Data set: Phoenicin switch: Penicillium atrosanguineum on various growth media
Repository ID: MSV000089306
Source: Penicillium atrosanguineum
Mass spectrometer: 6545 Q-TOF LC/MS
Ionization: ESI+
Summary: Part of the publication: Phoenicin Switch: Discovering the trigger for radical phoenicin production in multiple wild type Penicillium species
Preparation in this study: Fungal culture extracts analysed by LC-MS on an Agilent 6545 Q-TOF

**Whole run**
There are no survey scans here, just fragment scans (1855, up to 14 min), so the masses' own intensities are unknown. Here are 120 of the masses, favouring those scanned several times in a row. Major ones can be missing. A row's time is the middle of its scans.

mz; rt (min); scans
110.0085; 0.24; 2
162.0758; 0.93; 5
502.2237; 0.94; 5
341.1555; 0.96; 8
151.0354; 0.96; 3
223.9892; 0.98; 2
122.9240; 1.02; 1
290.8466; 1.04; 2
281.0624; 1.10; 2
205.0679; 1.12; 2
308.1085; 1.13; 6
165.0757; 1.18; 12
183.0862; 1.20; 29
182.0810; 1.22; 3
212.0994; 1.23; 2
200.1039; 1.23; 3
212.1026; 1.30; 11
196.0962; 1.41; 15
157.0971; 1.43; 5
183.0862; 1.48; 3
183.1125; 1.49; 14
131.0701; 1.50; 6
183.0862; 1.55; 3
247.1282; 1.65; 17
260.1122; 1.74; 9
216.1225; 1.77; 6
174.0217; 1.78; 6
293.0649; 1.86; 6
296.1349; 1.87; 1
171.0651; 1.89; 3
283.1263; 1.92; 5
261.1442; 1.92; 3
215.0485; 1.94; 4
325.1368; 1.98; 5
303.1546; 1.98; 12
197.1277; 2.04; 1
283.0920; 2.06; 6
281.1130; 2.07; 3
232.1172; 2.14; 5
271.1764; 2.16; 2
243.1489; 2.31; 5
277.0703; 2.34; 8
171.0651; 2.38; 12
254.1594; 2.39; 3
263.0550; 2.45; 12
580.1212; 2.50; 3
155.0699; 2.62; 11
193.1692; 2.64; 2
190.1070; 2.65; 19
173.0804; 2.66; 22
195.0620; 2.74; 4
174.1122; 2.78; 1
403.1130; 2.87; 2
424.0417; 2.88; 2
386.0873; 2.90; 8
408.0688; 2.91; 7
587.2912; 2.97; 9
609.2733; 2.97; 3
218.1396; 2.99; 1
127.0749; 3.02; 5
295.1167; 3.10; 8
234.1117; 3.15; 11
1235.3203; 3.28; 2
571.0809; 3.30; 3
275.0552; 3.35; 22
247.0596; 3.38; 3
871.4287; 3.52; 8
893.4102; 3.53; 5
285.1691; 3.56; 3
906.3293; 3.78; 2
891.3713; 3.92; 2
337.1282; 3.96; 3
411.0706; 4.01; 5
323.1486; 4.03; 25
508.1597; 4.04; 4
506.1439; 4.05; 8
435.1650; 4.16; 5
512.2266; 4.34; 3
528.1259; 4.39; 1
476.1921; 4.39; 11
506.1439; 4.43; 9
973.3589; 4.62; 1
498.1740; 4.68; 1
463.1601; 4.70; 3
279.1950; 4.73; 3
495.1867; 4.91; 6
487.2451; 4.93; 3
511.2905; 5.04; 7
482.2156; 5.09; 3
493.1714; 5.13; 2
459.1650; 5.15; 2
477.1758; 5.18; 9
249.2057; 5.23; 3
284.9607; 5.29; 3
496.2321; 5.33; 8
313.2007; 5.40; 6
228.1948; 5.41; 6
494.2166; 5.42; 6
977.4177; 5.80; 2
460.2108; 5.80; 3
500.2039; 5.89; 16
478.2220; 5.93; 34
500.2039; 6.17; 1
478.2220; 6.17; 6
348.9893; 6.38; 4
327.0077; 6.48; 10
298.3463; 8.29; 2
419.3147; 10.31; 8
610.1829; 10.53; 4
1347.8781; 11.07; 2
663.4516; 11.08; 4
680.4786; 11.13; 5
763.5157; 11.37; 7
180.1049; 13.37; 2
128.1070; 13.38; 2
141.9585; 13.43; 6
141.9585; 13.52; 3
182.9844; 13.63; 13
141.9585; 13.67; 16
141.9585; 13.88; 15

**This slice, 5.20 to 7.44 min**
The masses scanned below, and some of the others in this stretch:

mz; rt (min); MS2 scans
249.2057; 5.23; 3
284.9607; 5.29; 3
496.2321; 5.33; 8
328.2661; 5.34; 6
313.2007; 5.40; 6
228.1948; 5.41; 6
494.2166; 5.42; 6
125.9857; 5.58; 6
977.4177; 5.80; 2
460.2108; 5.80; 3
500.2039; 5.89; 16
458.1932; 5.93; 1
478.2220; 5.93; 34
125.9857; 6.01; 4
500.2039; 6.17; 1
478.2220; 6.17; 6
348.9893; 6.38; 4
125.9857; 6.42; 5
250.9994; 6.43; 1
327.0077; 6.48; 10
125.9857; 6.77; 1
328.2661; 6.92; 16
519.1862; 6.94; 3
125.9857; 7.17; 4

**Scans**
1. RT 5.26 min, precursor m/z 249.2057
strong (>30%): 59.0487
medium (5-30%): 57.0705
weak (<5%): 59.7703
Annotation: Ion C13H29O4+, likely [M+H]+ of C13H28O4; structure open.
Possible structures for C13H28O4 [M+H]+ (probability): Tri(propylene glycol) butyl ether, CCCCOCC(C)OCC(C)OCC(C)O (7%); 1,3-diethoxy-2,2-bis(ethoxymethyl)propane, CCOCC(COCC)(COCC)COCC (3%); none of these (90%)
Fragment ions: 57.0705: C4H9+; 59.0487: C3H7O+

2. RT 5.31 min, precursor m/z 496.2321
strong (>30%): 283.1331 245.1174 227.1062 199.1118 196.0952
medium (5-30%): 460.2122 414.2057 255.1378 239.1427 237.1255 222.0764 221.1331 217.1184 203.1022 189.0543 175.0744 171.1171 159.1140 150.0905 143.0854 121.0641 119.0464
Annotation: Best ion formula, uncertain: C28H34NO7+.
Fragment ions: 121.0641: C8H9O+; 143.0854: C11H11+; 150.0905: C9H12NO+; 171.1171: C13H15+; 175.0744: C11H11O2+; 189.0543: C11H9O3+; 199.1118: C14H15O+; 221.1331: C17H17+; 222.0764: C11H12NO4+; 227.1062: C15H15O2+; 237.1255: C17H17O+; 239.1427: C17H19O+; 245.1174: C15H17O3+; 255.1378: C17H19O2+; 283.1331: C18H19O3+; 414.2057: C27H28NO3+; 460.2122: C28H30NO5+ (2 H2O lost)

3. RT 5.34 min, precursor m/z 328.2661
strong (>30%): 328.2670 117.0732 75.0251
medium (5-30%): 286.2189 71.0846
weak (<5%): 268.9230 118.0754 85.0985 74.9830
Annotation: Precursor loses C3H6 to 286.2189. Fragments with one fitting formula: 71.0846 C5H11+. No confident formula. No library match.

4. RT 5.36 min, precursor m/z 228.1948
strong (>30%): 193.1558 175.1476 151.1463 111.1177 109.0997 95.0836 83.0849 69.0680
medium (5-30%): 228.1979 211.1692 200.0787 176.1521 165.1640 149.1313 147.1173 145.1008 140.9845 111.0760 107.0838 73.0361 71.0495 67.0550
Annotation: Fragments with one fitting formula: 165.1640 C12H21+, 111.1177 C8H15+, 83.0849 C6H11+, 71.0495 C4H7O+, 67.0550 C5H7+. No confident formula. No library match.

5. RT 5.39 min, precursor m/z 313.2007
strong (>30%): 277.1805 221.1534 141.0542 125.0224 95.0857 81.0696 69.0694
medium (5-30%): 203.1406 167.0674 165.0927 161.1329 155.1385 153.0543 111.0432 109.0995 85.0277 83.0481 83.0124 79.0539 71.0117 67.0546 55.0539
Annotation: Ion C17H29O5+, likely [M+H]+ of C17H28O5; structure open.
Fragment ions: 55.0539: C4H7+; 67.0546: C5H7+; 69.0694: C5H9+; 71.0117: C3H3O2+; 79.0539: C6H7+; 81.0696: C6H9+; 83.0124: C4H3O2+; 83.0481: C5H7O+; 85.0277: C4H5O2+; 95.0857: C7H11+; 111.0432: C6H7O2+; 125.0224: C6H5O3+; 141.0542: C7H9O3+; 153.0543: C8H9O3+; 161.1329: C12H17+; 221.1534: C14H21O2+ (C3H8O3 lost); 277.1805: C17H25O3+ (2 H2O lost)

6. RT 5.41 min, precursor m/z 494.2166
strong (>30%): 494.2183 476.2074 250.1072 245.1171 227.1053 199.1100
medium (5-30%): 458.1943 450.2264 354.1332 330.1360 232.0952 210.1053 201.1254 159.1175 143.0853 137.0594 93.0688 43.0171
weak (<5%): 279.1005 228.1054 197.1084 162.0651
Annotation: Best ion formula, uncertain: C28H32NO7+.
Fragment ions: 43.0171: C2H3O+; 93.0688: C7H9+; 137.0594: C8H9O2+; 143.0853: C11H11+; 159.1175: C12H15+; 227.1053: C15H15O2+; 232.0952: C13H14NO3+; 245.1171: C15H17O3+; 250.1072: C13H16NO4+; 279.1005: C18H15O3+; 354.1332: C20H20NO5+; 450.2264: C27H32NO5+ (CO2 lost); 458.1943: C28H28NO5+ (2 H2O lost); 476.2074: C28H30NO6+ (H2O lost); 494.2183: precursor

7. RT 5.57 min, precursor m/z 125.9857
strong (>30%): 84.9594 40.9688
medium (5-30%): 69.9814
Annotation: Reads as calcium adduct ion (CaC3H4NO2+).

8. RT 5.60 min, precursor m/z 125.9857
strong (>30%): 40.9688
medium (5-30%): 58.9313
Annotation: Reads as inorganic or metal-containing ion. This scan alone may not settle the call.

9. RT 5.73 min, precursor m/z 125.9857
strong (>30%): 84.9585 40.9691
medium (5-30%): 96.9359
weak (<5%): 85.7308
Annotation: Reads as inorganic or metal-containing ion. This scan alone may not settle the call.

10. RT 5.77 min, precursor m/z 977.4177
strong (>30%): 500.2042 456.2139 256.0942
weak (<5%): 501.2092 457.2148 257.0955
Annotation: Best ion formula, uncertain: C56H62N2NaO12+.
Fragment ions: 256.0942: C13H15NNaO3+

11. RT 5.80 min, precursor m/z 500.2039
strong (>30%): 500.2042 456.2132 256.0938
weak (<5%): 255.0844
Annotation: Best ion formula, uncertain: C28H31NNaO6+. Another ion of the same compound would help confirm this.
Fragment ions: 256.0938: C13H15NNaO3+; 456.2132: C27H31NNaO4+ (CO2 lost); 500.2042: precursor

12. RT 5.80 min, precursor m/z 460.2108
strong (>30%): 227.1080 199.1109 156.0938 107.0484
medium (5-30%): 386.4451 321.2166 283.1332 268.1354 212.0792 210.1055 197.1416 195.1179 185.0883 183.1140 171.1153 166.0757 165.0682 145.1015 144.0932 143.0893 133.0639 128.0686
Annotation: Composition C28H30NO5+; not identified further. This scan alone may not settle the call.
Fragment ions: 107.0484: C7H7O+; 133.0639: C9H9O+; 144.0932: C11H12+•; 145.1015: C11H13+; 156.0938: C12H12+•; 199.1109: C14H15O+; 283.1332: C18H19O3+

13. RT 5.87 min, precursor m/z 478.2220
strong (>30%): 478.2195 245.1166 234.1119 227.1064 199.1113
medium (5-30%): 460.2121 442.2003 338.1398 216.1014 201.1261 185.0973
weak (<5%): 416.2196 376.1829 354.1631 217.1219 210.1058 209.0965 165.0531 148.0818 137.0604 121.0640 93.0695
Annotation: Ion C28H32NO6+, likely [M+H]+ of C28H31NO6; structure open.
Fragment ions: 93.0695: C7H9+; 199.1113: C14H15O+; 201.1261: C14H17O+; 216.1014: C13H14NO2+; 227.1064: C15H15O2+; 234.1119: C13H16NO3+; 245.1166: C15H17O3+; 338.1398: C20H20NO4+; 416.2196: C27H30NO3+ (CH2O3 lost); 442.2003: C28H28NO4+ (2 H2O lost); 460.2121: C28H30NO5+ (H2O lost); 478.2195: precursor

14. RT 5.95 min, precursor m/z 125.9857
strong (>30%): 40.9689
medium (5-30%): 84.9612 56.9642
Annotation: Reads as inorganic or metal-containing ion.

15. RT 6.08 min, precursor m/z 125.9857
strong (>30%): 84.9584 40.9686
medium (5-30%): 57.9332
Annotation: Reads as inorganic or metal-containing ion. This scan alone may not settle the call.

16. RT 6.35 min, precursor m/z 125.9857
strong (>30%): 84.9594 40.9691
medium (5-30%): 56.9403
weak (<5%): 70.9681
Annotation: Reads as inorganic or metal-containing ion.

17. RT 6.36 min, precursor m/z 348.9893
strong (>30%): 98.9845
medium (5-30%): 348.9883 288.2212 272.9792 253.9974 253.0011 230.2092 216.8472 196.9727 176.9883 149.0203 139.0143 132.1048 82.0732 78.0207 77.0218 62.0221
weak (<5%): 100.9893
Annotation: Best ion formula, uncertain: C9H18Cl3NaO4P+. This scan alone may not settle the call.

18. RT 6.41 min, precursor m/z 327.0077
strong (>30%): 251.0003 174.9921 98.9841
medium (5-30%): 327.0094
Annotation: Best ion formula, uncertain: C9H19Cl3O4P+.

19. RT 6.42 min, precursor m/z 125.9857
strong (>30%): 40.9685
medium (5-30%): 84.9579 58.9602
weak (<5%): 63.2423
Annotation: Reads as inorganic or metal-containing ion. This scan alone may not settle the call.

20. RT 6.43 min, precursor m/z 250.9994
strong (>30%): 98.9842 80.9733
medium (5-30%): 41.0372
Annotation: Best ion formula, uncertain: C6H14Cl2O4P+.

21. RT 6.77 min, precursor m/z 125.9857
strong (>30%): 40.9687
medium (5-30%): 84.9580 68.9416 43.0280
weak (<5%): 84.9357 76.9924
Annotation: Reads as inorganic or metal-containing ion. This scan alone may not settle the call.

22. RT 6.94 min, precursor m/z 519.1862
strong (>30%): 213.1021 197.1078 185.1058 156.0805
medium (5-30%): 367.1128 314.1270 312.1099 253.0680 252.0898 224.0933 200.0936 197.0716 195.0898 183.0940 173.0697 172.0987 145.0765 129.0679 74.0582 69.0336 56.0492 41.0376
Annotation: Reads as calcium adduct ion (CaC17H39N2O11S+).

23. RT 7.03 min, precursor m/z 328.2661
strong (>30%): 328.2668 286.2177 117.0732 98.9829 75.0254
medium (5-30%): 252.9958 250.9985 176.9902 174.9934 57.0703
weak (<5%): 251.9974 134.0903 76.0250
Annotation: Fragments with one fitting formula: 57.0703 C4H9+. Tentative formulas, best first: C19H38NOS+, score 0.20. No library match.

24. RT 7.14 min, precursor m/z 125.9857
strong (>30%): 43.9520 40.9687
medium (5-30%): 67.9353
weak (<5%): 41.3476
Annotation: Reads as inorganic or metal-containing ion.

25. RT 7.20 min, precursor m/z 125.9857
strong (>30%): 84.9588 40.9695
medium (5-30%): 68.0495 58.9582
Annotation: Reads as inorganic or metal-containing ion.

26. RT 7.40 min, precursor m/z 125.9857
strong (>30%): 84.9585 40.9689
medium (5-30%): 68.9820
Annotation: Reads as inorganic or metal-containing ion. This scan alone may not settle the call.

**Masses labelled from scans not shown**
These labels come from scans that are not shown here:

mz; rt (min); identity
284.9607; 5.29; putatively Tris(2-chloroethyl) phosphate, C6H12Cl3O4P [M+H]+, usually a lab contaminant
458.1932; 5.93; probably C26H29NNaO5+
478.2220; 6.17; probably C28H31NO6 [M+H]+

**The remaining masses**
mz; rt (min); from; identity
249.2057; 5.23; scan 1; probably C13H28O4 [M+H]+
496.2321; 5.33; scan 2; tentatively C28H34NO7+
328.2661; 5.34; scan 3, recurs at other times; unknown (perhaps background, or a peak's tail)
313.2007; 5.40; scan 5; probably C17H28O5 [M+H]+
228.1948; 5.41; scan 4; unknown
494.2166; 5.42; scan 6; tentatively C28H32NO7+
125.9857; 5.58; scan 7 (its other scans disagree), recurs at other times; probably a calcium adduct ion (perhaps background, or a peak's tail)
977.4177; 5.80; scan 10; tentatively C56H62N2NaO12+
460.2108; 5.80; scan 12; probably C28H30NO5+
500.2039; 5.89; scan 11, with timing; probably [M+Na]+ of the molecule that gives 478.2220 (C28H31NO6)
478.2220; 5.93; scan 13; probably C28H31NO6 [M+H]+
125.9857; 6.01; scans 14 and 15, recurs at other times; probably an inorganic or metal-containing ion (perhaps background, or a peak's tail)
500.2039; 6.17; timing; probably [M+Na]+ of the molecule that gives 478.2220 (C28H31NO6)
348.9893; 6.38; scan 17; tentatively C9H18Cl3NaO4P+
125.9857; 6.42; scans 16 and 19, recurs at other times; probably an inorganic or metal-containing ion (perhaps background, or a peak's tail)
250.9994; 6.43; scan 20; tentatively C6H14Cl2O4P+
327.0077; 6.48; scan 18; tentatively C9H19Cl3O4P+
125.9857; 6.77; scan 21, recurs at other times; probably an inorganic or metal-containing ion (perhaps background, or a peak's tail)
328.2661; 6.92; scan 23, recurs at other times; unknown (perhaps background, or a peak's tail)
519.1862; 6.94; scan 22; probably a calcium adduct ion
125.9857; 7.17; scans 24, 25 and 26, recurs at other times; probably an inorganic or metal-containing ion (perhaps background, or a peak's tail)

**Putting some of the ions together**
- At 5.93 min, 2 masses probably come from one molecule, C28H31NO6: 478.2220 [M+H]+ and 500.2039 [M+Na]+.
- At 6.17 min, 2 masses probably come from one molecule, C28H31NO6: 478.2220 [M+H]+ and 500.2039 [M+Na]+.